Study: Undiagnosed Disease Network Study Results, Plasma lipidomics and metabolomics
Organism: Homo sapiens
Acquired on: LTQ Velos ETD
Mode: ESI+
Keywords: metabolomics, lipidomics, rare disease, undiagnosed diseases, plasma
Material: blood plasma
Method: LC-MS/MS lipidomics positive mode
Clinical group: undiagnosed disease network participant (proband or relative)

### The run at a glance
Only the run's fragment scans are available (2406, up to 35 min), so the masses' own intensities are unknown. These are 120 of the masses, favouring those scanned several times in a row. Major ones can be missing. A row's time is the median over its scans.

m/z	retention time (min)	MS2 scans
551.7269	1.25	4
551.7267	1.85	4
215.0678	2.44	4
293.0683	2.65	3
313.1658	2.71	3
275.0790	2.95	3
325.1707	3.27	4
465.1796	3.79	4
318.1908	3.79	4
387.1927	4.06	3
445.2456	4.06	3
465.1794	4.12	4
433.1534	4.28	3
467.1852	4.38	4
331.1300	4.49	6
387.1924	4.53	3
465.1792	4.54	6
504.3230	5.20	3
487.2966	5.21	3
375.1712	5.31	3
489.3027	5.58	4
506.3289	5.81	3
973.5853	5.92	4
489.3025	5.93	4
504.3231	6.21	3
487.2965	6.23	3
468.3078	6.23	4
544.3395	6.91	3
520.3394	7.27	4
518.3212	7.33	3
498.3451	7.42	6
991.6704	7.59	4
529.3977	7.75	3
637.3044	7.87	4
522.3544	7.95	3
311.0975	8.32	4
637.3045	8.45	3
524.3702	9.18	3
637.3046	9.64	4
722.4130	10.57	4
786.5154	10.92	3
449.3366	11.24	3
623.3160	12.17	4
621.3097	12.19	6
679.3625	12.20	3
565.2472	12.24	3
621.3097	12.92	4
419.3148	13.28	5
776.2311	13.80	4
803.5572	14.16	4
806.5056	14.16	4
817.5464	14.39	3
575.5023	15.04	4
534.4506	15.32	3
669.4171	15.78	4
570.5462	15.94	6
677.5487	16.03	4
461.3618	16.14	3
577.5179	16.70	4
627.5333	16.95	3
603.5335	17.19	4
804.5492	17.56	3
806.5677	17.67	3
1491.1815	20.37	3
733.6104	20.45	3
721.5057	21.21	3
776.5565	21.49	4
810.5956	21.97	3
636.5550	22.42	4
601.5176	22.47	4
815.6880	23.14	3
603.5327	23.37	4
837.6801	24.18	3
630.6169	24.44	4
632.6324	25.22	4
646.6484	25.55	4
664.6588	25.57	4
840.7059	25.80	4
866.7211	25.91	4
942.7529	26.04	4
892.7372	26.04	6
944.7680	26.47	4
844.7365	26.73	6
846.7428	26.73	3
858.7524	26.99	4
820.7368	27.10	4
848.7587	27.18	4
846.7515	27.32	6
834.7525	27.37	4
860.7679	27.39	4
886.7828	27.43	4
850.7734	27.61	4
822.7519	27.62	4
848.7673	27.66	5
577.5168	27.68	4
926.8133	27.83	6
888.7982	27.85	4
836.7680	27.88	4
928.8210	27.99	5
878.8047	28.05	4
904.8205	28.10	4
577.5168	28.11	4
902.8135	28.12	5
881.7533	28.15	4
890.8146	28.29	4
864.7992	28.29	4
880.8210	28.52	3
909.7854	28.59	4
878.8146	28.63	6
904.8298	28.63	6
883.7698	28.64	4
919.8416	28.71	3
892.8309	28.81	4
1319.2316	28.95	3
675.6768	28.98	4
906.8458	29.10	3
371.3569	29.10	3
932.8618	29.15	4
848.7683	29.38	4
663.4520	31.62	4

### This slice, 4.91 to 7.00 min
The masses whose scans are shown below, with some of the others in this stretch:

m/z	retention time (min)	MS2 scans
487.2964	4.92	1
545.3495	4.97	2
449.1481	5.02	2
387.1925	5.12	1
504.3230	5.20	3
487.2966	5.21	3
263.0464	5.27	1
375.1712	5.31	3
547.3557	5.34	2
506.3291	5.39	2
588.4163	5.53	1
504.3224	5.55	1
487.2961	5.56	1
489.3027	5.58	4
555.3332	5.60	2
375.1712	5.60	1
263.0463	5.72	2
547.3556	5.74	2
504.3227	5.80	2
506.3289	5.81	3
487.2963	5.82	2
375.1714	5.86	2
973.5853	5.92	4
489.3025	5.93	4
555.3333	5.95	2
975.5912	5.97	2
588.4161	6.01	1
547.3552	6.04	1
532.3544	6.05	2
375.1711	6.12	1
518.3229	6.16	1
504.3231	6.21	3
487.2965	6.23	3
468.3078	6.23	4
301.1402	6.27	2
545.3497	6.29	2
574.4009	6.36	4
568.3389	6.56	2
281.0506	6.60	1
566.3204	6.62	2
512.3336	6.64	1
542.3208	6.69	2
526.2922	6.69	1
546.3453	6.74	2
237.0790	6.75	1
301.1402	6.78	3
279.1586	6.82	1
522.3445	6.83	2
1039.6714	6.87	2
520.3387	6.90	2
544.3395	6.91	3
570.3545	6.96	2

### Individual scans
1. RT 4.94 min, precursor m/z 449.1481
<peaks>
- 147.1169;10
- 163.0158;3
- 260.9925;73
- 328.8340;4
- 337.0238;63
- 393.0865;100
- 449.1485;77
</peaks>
Tentative formulas, best first: C19H31O8P2+ 0.38; C24H27NaO5P+ 0.17. Losses from the precursor: C4H8 to 393.0865. By mass alone: 147.1169 C11H15+.

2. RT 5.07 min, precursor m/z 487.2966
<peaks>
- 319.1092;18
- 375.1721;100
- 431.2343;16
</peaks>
[M+H]+ of C29H43O4P; best candidate, uncertain: CC(C)(C)c1cc2c(c(C(C)(C)C)c1)OP(=O)(O)Oc1c(cc(C(C)(C)C)cc1C(C)(C)C)C2. Confidence 0.53. Class: Organic phosphoric acids and derivatives.
Candidates for C29H43O4P [M+H]+, with the chance of each: 53% CC(C)(C)c1cc2c(c(C(C)(C)C)c1)OP(=O)(O)Oc1c(cc(C(C)(C)C)cc1C(C)(C)C)C2; 4% CC(C)(C)c1ccc2c(C(C)(C)C)c1Cc1c(C(C)(C)C)ccc(c1C(C)(C)C)OP(=O)(O)O2; 4% COP1(=O)Oc2c(cc(C(C)(C)C)cc2C(C)(C)C)-c2cc(C(C)(C)C)cc(C(C)(C)C)c2O1; 4% CC(C)(C)c1cc2c(c(C(C)(C)C)c1)Cc1c(cc(C(C)(C)C)cc1C(C)(C)C)OP(=O)(O)O2; 35% something else
Assigned peaks: 319.1092: C17H20O4P+ loss of C12H24; 375.1721: C21H28O4P+ loss of C8H16; 431.2343: C25H36O4P+ loss of C4H8

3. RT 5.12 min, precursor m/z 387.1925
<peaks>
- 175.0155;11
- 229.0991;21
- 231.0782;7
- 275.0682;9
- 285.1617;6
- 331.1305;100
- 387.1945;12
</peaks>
Tentative formulas, best first: C19H32O6P+ 0.45. Losses from the precursor: C4H8 to 331.1305.

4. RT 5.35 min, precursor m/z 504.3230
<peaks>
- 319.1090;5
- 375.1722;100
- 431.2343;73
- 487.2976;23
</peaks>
This mass peaks at the same time as that of scan 2, and together they fit one molecule, C29H43O4P, as [M+H]+ there and [M+NH4]+ here. That would make the ion C29H47NO4P+.
Candidates for C29H43O4P [M+NH4]+, with the chance of each: 47% CC(C)(C)c1cc2c(c(C(C)(C)C)c1)OP(=O)(O)Oc1c(cc(C(C)(C)C)cc1C(C)(C)C)C2; 53% something else
Assigned peaks: 319.1090: C17H20O4P+ loss of C12H27N; 375.1722: C21H28O4P+ loss of C8H19N; 431.2343: C25H36O4P+ loss of C4H11N; 487.2976: C29H44O4P+ loss of NH3

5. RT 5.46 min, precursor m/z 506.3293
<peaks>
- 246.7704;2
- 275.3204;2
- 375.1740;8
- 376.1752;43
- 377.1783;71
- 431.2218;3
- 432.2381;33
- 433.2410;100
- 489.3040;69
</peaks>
Tentative formulas, best first: C23H49NNaO9+ 0.10. Losses from the precursor: NH3 to 489.3040.

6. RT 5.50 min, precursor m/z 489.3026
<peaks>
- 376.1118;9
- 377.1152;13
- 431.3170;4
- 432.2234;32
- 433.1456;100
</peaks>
Tentative composition C29H44O4P+. What was isolated is the M+2 isotope of that ion.

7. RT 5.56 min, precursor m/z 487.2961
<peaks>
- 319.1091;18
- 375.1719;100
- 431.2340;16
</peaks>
[M+H]+ of C29H43O4P; best candidate, uncertain: CC(C)(C)c1cc2c(c(C(C)(C)C)c1)OP(=O)(O)Oc1c(cc(C(C)(C)C)cc1C(C)(C)C)C2. Confidence 0.54. Class: Organic phosphoric acids and derivatives.
Candidates for C29H43O4P [M+H]+, with the chance of each: 54% CC(C)(C)c1cc2c(c(C(C)(C)C)c1)OP(=O)(O)Oc1c(cc(C(C)(C)C)cc1C(C)(C)C)C2; 4% CC(C)(C)c1ccc2c(C(C)(C)C)c1Cc1c(C(C)(C)C)ccc(c1C(C)(C)C)OP(=O)(O)O2; 4% COP1(=O)Oc2c(cc(C(C)(C)C)cc2C(C)(C)C)-c2cc(C(C)(C)C)cc(C(C)(C)C)c2O1; 4% CC(C)(C)c1cc2c(c(C(C)(C)C)c1)Cc1c(cc(C(C)(C)C)cc1C(C)(C)C)OP(=O)(O)O2; 34% something else
Assigned peaks: 319.1091: C17H20O4P+ loss of C12H24; 375.1719: C21H28O4P+ loss of C8H16; 431.2340: C25H36O4P+ loss of C4H8

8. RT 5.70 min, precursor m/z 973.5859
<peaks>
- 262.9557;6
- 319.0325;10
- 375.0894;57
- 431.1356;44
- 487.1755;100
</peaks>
Tentative composition C58H87O8P2+. A better scan would help confirm this.

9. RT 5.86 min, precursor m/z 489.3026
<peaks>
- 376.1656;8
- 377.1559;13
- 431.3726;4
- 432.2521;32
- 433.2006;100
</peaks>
Tentative composition C29H44O4P+. What was isolated is the M+2 isotope of that ion.

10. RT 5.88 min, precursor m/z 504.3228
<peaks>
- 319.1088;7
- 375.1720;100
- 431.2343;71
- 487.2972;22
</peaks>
Tentative composition C29H47NO4P+. Confidence 0.59.
Candidates for C29H43O4P [M+NH4]+, with the chance of each: 47% CC(C)(C)c1cc2c(c(C(C)(C)C)c1)OP(=O)(O)Oc1c(cc(C(C)(C)C)cc1C(C)(C)C)C2; 53% something else
Assigned peaks: 319.1088: C17H20O4P+ loss of C12H27N; 375.1720: C21H28O4P+ loss of C8H19N; 431.2343: C25H36O4P+ loss of C4H11N; 487.2972: C29H44O4P+ loss of NH3

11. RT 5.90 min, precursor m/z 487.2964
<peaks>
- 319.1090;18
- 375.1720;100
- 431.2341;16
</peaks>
[M+H]+ of C29H43O4P; best candidate, uncertain: CC(C)(C)c1cc2c(c(C(C)(C)C)c1)OP(=O)(O)Oc1c(cc(C(C)(C)C)cc1C(C)(C)C)C2. Confidence 0.54.
Candidates for C29H43O4P [M+H]+, with the chance of each: 54% CC(C)(C)c1cc2c(c(C(C)(C)C)c1)OP(=O)(O)Oc1c(cc(C(C)(C)C)cc1C(C)(C)C)C2; 4% CC(C)(C)c1ccc2c(C(C)(C)C)c1Cc1c(C(C)(C)C)ccc(c1C(C)(C)C)OP(=O)(O)O2; 4% COP1(=O)Oc2c(cc(C(C)(C)C)cc2C(C)(C)C)-c2cc(C(C)(C)C)cc(C(C)(C)C)c2O1; 4% CC(C)(C)c1cc2c(c(C(C)(C)C)c1)Cc1c(cc(C(C)(C)C)cc1C(C)(C)C)OP(=O)(O)O2; 34% something else
Assigned peaks: 319.1090: C17H20O4P+ loss of C12H24; 375.1720: C21H28O4P+ loss of C8H16; 431.2341: C25H36O4P+ loss of C4H8

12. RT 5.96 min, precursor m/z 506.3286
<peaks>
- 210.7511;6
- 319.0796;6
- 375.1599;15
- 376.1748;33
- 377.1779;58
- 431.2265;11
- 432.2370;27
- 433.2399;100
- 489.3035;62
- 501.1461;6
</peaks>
Tentative formulas, best first: C29H48NO4S+ 0.44. Losses from the precursor: NH3 to 489.3035.

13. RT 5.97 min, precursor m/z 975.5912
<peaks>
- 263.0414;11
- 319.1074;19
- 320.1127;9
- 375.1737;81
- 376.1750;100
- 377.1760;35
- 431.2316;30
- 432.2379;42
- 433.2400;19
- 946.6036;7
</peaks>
Tentative composition C58H87O8P2+. What was isolated is the M+2 isotope of that ion. Confidence 0.79.

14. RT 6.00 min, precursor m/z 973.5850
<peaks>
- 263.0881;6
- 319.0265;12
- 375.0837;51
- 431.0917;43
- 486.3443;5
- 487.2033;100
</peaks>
Tentative composition C58H87O8P2+. A better scan would help confirm this. Confidence 0.82.
Assigned peaks: 431.0917: C28H15O5+

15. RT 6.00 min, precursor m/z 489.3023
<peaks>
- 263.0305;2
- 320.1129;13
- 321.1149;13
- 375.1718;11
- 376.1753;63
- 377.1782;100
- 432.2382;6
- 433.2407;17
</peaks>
Tentative composition C29H44O4P+. What was isolated is the M+2 isotope of that ion.

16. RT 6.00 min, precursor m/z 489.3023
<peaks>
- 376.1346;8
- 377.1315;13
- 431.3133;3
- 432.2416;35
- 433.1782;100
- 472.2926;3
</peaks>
Tentative composition C29H44O4P+. What was isolated is the M+2 isotope of that ion.

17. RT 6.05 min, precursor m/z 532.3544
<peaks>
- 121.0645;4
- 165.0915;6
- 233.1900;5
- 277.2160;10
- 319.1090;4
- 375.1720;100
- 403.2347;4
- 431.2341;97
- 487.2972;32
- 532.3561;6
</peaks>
Tentative formulas, best first: C31H51NO4P+ 0.22. Losses from the precursor: C2H7N to 487.2972. By mass alone: 165.0915 C10H13O2+.

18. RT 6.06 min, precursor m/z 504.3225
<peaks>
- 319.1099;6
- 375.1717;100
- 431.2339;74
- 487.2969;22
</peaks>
Tentative composition C29H47NO4P+. Confidence 0.59.
Candidates for C29H43O4P [M+NH4]+, with the chance of each: 47% CC(C)(C)c1cc2c(c(C(C)(C)C)c1)OP(=O)(O)Oc1c(cc(C(C)(C)C)cc1C(C)(C)C)C2; 53% something else
Assigned peaks: 319.1099: C17H20O4P+ loss of C12H27N; 375.1717: C21H28O4P+ loss of C8H19N; 431.2339: C25H36O4P+ loss of C4H11N; 487.2969: C29H44O4P+ loss of NH3

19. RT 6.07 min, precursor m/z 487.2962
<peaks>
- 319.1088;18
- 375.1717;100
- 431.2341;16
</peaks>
[M+H]+ of C29H43O4P; best candidate, uncertain: CC(C)(C)c1cc2c(c(C(C)(C)C)c1)OP(=O)(O)Oc1c(cc(C(C)(C)C)cc1C(C)(C)C)C2. Confidence 0.54. Class: Organic phosphoric acids and derivatives.
Candidates for C29H43O4P [M+H]+, with the chance of each: 54% CC(C)(C)c1cc2c(c(C(C)(C)C)c1)OP(=O)(O)Oc1c(cc(C(C)(C)C)cc1C(C)(C)C)C2; 4% CC(C)(C)c1ccc2c(C(C)(C)C)c1Cc1c(C(C)(C)C)ccc(c1C(C)(C)C)OP(=O)(O)O2; 4% COP1(=O)Oc2c(cc(C(C)(C)C)cc2C(C)(C)C)-c2cc(C(C)(C)C)cc(C(C)(C)C)c2O1; 4% CC(C)(C)c1cc2c(c(C(C)(C)C)c1)Cc1c(cc(C(C)(C)C)cc1C(C)(C)C)OP(=O)(O)O2; 34% something else
Assigned peaks: 319.1088: C17H20O4P+ loss of C12H24; 375.1717: C21H28O4P+ loss of C8H16; 431.2341: C25H36O4P+ loss of C4H8

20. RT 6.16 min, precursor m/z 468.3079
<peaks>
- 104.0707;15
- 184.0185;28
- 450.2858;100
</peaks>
Tentative composition C22H47NO7P+. A better scan would help confirm this. Much of the strong signal is not assigned to this ion.

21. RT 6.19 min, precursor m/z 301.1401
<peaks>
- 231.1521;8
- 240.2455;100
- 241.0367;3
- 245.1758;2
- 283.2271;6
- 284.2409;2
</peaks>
Ion formula C16H22NaO4+; adduct and structure open. Another ion of the same compound would help confirm this.

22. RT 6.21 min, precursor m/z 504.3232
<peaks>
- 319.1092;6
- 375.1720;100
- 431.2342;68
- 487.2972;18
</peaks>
Comes out with scan 19, and together they fit one molecule, C29H43O4P, as [M+H]+ there and [M+NH4]+ here. So this ion is probably C29H47NO4P+.
Candidates for C29H43O4P [M+NH4]+, with the chance of each: 47% CC(C)(C)c1cc2c(c(C(C)(C)C)c1)OP(=O)(O)Oc1c(cc(C(C)(C)C)cc1C(C)(C)C)C2; 53% something else
Assigned peaks: 319.1092: C17H20O4P+ loss of C12H27N; 375.1720: C21H28O4P+ loss of C8H19N; 431.2342: C25H36O4P+ loss of C4H11N; 487.2972: C29H44O4P+ loss of NH3

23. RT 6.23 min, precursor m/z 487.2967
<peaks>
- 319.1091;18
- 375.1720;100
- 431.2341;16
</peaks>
[M+H]+ of C29H43O4P; best candidate, uncertain: CC(C)(C)c1cc2c(c(C(C)(C)C)c1)OP(=O)(O)Oc1c(cc(C(C)(C)C)cc1C(C)(C)C)C2. Confidence 0.53.
Candidates for C29H43O4P [M+H]+, with the chance of each: 53% CC(C)(C)c1cc2c(c(C(C)(C)C)c1)OP(=O)(O)Oc1c(cc(C(C)(C)C)cc1C(C)(C)C)C2; 4% CC(C)(C)c1ccc2c(C(C)(C)C)c1Cc1c(C(C)(C)C)ccc(c1C(C)(C)C)OP(=O)(O)O2; 4% COP1(=O)Oc2c(cc(C(C)(C)C)cc2C(C)(C)C)-c2cc(C(C)(C)C)cc(C(C)(C)C)c2O1; 4% CC(C)(C)c1cc2c(c(C(C)(C)C)c1)Cc1c(cc(C(C)(C)C)cc1C(C)(C)C)OP(=O)(O)O2; 35% something else
Assigned peaks: 319.1091: C17H20O4P+ loss of C12H24; 375.1720: C21H28O4P+ loss of C8H16; 431.2341: C25H36O4P+ loss of C4H8

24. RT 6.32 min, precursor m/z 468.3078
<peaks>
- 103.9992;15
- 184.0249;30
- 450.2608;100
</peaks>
Tentative composition C22H47NO7P+. A better scan would help confirm this. Much of the strong signal is not assigned to this ion.

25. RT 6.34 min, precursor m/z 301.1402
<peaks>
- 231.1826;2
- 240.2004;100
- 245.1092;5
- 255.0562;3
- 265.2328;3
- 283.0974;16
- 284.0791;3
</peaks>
Ion formula C16H22NaO4+; adduct and structure open. Another ion of the same compound would help confirm this.

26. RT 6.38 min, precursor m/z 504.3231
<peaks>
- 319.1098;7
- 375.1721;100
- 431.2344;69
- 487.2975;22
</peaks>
This mass peaks at the same time as that of scan 19, and together they fit one molecule, C29H43O4P, as [M+H]+ there and [M+NH4]+ here. So this ion is probably C29H47NO4P+.
Candidates for C29H43O4P [M+NH4]+, with the chance of each: 47% CC(C)(C)c1cc2c(c(C(C)(C)C)c1)OP(=O)(O)Oc1c(cc(C(C)(C)C)cc1C(C)(C)C)C2; 53% something else
Assigned peaks: 319.1098: C17H20O4P+ loss of C12H27N; 375.1721: C21H28O4P+ loss of C8H19N; 431.2344: C25H36O4P+ loss of C4H11N; 487.2975: C29H44O4P+ loss of NH3

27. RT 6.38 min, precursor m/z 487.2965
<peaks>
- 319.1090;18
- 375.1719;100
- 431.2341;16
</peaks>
[M+H]+ of C29H43O4P; best candidate, uncertain: CC(C)(C)c1cc2c(c(C(C)(C)C)c1)OP(=O)(O)Oc1c(cc(C(C)(C)C)cc1C(C)(C)C)C2. Confidence 0.54. Class: Organic phosphoric acids and derivatives.
Candidates for C29H43O4P [M+H]+, with the chance of each: 54% CC(C)(C)c1cc2c(c(C(C)(C)C)c1)OP(=O)(O)Oc1c(cc(C(C)(C)C)cc1C(C)(C)C)C2; 4% CC(C)(C)c1ccc2c(C(C)(C)C)c1Cc1c(C(C)(C)C)ccc(c1C(C)(C)C)OP(=O)(O)O2; 4% COP1(=O)Oc2c(cc(C(C)(C)C)cc2C(C)(C)C)-c2cc(C(C)(C)C)cc(C(C)(C)C)c2O1; 4% CC(C)(C)c1cc2c(c(C(C)(C)C)c1)Cc1c(cc(C(C)(C)C)cc1C(C)(C)C)OP(=O)(O)O2; 34% something else
Assigned peaks: 319.1090: C17H20O4P+ loss of C12H24; 375.1719: C21H28O4P+ loss of C8H16; 431.2341: C25H36O4P+ loss of C4H8

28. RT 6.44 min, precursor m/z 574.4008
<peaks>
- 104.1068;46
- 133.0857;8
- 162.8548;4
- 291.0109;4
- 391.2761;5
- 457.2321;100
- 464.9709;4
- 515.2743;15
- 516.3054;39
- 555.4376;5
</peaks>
By mass alone: 133.0857 C6H13O3+, 104.1068 C5H14NO+. Possible markers: 104.1068 (choline).

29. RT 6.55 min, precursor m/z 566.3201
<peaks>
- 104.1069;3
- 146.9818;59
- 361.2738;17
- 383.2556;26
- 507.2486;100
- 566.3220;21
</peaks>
Likely the lipid LPC 20:4 (C28H50NO7P, [M+Na]+). Confidence 0.89.
Assigned peaks: 146.9818: C2H5NaO4P+; 361.2738: C23H37O3+; 507.2486: C25H41NaO7P+ loss of C3H9N; 566.3220: C28H50NNaO7P+ (precursor)

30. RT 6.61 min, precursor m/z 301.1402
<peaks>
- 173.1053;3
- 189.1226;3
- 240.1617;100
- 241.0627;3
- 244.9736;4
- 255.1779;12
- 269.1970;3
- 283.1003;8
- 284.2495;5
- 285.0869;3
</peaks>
Ion formula C16H22NaO4+; adduct and structure open. Another ion of the same compound would help confirm this.

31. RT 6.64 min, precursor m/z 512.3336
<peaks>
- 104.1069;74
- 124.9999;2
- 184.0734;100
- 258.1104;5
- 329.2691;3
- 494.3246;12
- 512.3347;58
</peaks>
A weak lead: LPC 16:0;O, C24H50NO8P, [M+H]+. Confidence 0.97.
Assigned peaks: 104.1069: C5H14NO+; 184.0734: C5H15NO4P+; 258.1104: C8H21NO6P+; 494.3246: C24H49NO7P+ loss of H2O; 512.3347: C24H51NO8P+ (precursor)

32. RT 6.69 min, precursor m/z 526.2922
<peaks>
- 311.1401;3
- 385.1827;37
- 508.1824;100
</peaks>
Tentative composition C27H45NO7P+. A better scan would help confirm this. Much of the strong signal is not assigned to this ion.

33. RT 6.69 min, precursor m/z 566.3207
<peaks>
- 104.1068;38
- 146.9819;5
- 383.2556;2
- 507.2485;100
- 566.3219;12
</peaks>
Likely the lipid LPC 20:4 (C28H50NO7P, [M+Na]+). Confidence 0.89.
Assigned peaks: 104.1068: C5H14NO+; 146.9819: C2H5NaO4P+; 507.2485: C25H41NaO7P+ loss of C3H9N; 566.3219: C28H50NNaO7P+ (precursor)

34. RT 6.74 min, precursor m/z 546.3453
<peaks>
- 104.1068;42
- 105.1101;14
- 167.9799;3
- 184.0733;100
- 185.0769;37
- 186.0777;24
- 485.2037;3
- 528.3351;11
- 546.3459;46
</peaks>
Tentative composition C28H51NO7P+. What was isolated is the M+2 isotope of that ion. Confidence 0.59.

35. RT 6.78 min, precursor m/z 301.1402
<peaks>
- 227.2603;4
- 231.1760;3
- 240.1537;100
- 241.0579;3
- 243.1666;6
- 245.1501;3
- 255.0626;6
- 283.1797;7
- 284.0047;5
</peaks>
Tentative composition C16H22NaO4+. A better scan would help confirm this.

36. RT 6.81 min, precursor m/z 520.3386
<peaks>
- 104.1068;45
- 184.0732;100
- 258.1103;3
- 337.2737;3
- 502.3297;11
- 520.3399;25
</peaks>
Level 3: LPC 18:2 | C26H50NO7P | [M+H]+.
Assigned peaks: 104.1068: C5H14NO+; 184.0732: C5H15NO4P+; 502.3297: C26H49NO6P+ loss of H2O; 520.3399: C26H51NO7P+ (precursor)

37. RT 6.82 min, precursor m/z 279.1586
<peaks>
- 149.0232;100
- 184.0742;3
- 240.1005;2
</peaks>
Ion C16H23O4+, likely [M+H]+ of C16H22O4; structure open. Confidence 0.78. Class: Benzene and substituted derivatives. A better scan would help confirm this.
Candidates for C16H22O4 [M+H]+, with the chance of each: 27% Dibutyl phthalate, CCCCOC(=O)c1ccccc1C(=O)OCCCC; 6% Diisobutyl phthalate, CC(C)COC(=O)c1ccccc1C(=O)OCC(C)C; 5% Octyl hydrogen phthalate, CCCCCCCCOC(=O)c1ccccc1C(=O)O; 62% something else
Assigned peaks: 149.0232: C8H5O3+ loss of C8H18O

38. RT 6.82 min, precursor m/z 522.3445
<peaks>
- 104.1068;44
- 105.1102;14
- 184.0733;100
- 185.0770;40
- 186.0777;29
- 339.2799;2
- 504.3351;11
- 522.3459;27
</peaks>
Likely the lipid LPC 18:2 (C26H50NO7P, [M+H]+). What was isolated is the M+2 isotope of that ion. Confidence 0.72.

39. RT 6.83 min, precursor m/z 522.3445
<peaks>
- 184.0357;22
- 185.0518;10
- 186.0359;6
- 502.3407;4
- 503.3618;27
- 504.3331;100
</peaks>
Tentative composition C26H51NO7P+. What was isolated is the M+2 isotope of that ion.

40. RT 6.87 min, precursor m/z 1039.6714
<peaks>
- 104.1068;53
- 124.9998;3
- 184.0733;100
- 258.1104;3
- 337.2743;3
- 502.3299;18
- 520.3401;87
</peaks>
Appears at about the same time as scan 36, and the two masses fit one molecule, C26H50NO7P, as [M+H]+ there and [2M+H]+ here. The ion is then C52H101N2O14P2+.
Assigned peaks: 104.1068: C5H14NO+; 184.0733: C5H15NO4P+

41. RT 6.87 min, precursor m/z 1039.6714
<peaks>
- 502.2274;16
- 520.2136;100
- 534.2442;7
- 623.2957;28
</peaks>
Comes out with scan 36, and together they fit one molecule, C26H50NO7P, as [M+H]+ there and [2M+H]+ here. So this ion is probably C52H101N2O14P2+.

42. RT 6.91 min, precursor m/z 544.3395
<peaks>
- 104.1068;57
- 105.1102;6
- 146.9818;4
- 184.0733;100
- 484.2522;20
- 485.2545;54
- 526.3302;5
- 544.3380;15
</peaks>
Likely the lipid LPC 20:4 (C28H50NO7P, [M+H]+). Confidence 0.75.
Assigned peaks: 104.1068: C5H14NO+; 184.0733: C5H15NO4P+; 526.3302: C28H49NO6P+ loss of H2O; 544.3380: C28H51NO7P+ (precursor)

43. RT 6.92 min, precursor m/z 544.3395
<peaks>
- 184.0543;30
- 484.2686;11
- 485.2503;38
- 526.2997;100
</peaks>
Ion formula C28H51NO7P+; adduct and structure open. A better scan would help confirm this. Much of the strong signal is not assigned to this ion.

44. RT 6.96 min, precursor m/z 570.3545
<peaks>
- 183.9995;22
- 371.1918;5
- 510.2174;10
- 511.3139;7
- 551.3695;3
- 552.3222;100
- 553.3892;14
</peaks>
Ion formula C30H53NO7P+; adduct and structure open. Confidence 0.91. Class: Glycerophospholipids. A better scan would help confirm this.
Assigned peaks: 183.9995: C3H7NO6P+; 552.3222: C30H49O7P+•

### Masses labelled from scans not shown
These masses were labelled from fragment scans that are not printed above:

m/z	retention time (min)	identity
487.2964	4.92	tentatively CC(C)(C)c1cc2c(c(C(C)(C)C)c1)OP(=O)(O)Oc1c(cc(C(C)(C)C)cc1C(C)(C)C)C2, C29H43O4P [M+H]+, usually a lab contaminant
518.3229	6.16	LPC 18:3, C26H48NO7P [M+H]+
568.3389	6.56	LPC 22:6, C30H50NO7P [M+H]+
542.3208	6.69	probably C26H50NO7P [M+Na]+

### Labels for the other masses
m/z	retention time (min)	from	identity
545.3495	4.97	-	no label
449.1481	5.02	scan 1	no label
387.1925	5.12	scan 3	no label
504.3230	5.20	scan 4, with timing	probably [M+NH4]+ of the molecule that gives 487.2966 (C29H43O4P), usually a lab contaminant
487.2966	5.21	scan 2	tentatively CC(C)(C)c1cc2c(c(C(C)(C)C)c1)OP(=O)(O)Oc1c(cc(C(C)(C)C)cc1C(C)(C)C)C2, C29H43O4P [M+H]+, usually a lab contaminant
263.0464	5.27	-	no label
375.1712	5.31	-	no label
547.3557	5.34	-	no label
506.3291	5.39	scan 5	no label
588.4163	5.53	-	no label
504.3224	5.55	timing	probably [M+NH4]+ of the molecule that gives 487.2961 (C29H43O4P), usually a lab contaminant
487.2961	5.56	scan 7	tentatively CC(C)(C)c1cc2c(c(C(C)(C)C)c1)OP(=O)(O)Oc1c(cc(C(C)(C)C)cc1C(C)(C)C)C2, C29H43O4P [M+H]+, usually a lab contaminant
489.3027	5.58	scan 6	perhaps an isotope peak of C29H44O4P+
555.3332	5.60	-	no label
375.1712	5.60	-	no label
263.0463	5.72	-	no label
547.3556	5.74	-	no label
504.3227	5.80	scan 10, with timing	probably [M+NH4]+ of the molecule that gives 487.2963 (C29H43O4P), usually a lab contaminant
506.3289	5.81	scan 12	no label
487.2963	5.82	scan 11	tentatively CC(C)(C)c1cc2c(c(C(C)(C)C)c1)OP(=O)(O)Oc1c(cc(C(C)(C)C)cc1C(C)(C)C)C2, C29H43O4P [M+H]+, usually a lab contaminant
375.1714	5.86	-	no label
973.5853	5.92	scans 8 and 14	tentatively C58H87O8P2+
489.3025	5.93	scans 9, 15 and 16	perhaps an isotope peak of C29H44O4P+
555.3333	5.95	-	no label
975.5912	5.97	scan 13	perhaps an isotope peak of C58H87O8P2+
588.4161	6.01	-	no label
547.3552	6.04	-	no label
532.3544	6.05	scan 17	no label
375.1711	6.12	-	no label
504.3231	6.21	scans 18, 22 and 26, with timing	probably [M+NH4]+ of the molecule that gives 487.2965 (C29H43O4P), usually a lab contaminant
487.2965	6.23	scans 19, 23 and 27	tentatively CC(C)(C)c1cc2c(c(C(C)(C)C)c1)OP(=O)(O)Oc1c(cc(C(C)(C)C)cc1C(C)(C)C)C2, C29H43O4P [M+H]+, usually a lab contaminant
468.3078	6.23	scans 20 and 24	tentatively C22H47NO7P+ (the spectrum may be mixed)
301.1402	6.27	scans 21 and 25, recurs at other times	probably C16H22NaO4+ (perhaps background, or a peak's tail)
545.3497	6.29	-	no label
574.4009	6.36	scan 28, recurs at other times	no label (perhaps background, or a peak's tail)
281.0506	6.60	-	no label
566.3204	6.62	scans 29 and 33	likely LPC 20:4, C28H50NO7P [M+Na]+
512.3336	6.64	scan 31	tentatively LPC 16:0;O, C24H50NO8P [M+H]+
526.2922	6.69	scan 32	tentatively C27H45NO7P+ (the spectrum may be mixed)
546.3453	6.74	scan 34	perhaps an isotope peak of C28H51NO7P+
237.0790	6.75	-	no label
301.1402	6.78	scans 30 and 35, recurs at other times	probably C16H22NaO4+ (perhaps background, or a peak's tail)
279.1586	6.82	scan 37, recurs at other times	probably C16H22O4 [M+H]+ (perhaps background, or a peak's tail)
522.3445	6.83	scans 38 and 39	perhaps an isotope peak of C26H51NO7P+
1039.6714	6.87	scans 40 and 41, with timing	probably [2M+H]+ of the molecule that gives 520.3387 (LPC 18:2)
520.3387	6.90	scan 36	LPC 18:2, C26H50NO7P [M+H]+
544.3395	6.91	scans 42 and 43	likely LPC 20:4, C28H50NO7P [M+H]+
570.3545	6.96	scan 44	probably C30H53NO7P+

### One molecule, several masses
- At 5.21 min, 2 masses probably come from one molecule, tentatively CC(C)(C)c1cc2c(c(C(C)(C)C)c1)OP(=O)(O)Oc1c(cc(C(C)(C)C)cc1C(C)(C)C)C2 (C29H43O4P), usually a lab contaminant: 487.2966 [M+H]+ and 504.3230 [M+NH4]+.
- At 5.56 min, 2 masses probably come from one molecule, tentatively CC(C)(C)c1cc2c(c(C(C)(C)C)c1)OP(=O)(O)Oc1c(cc(C(C)(C)C)cc1C(C)(C)C)C2 (C29H43O4P), usually a lab contaminant: 487.2961 [M+H]+ and 504.3224 [M+NH4]+.
- At 5.82 min, 2 masses probably come from one molecule, tentatively CC(C)(C)c1cc2c(c(C(C)(C)C)c1)OP(=O)(O)Oc1c(cc(C(C)(C)C)cc1C(C)(C)C)C2 (C29H43O4P), usually a lab contaminant: 487.2963 [M+H]+ and 504.3227 [M+NH4]+.
- At 6.23 min, 2 masses probably come from one molecule, tentatively CC(C)(C)c1cc2c(c(C(C)(C)C)c1)OP(=O)(O)Oc1c(cc(C(C)(C)C)cc1C(C)(C)C)C2 (C29H43O4P), usually a lab contaminant: 487.2965 [M+H]+ and 504.3231 [M+NH4]+.
- At 6.90 min, 2 masses probably come from one molecule, LPC 18:2 (C26H50NO7P): 520.3387 [M+H]+ and 1039.6714 [2M+H]+.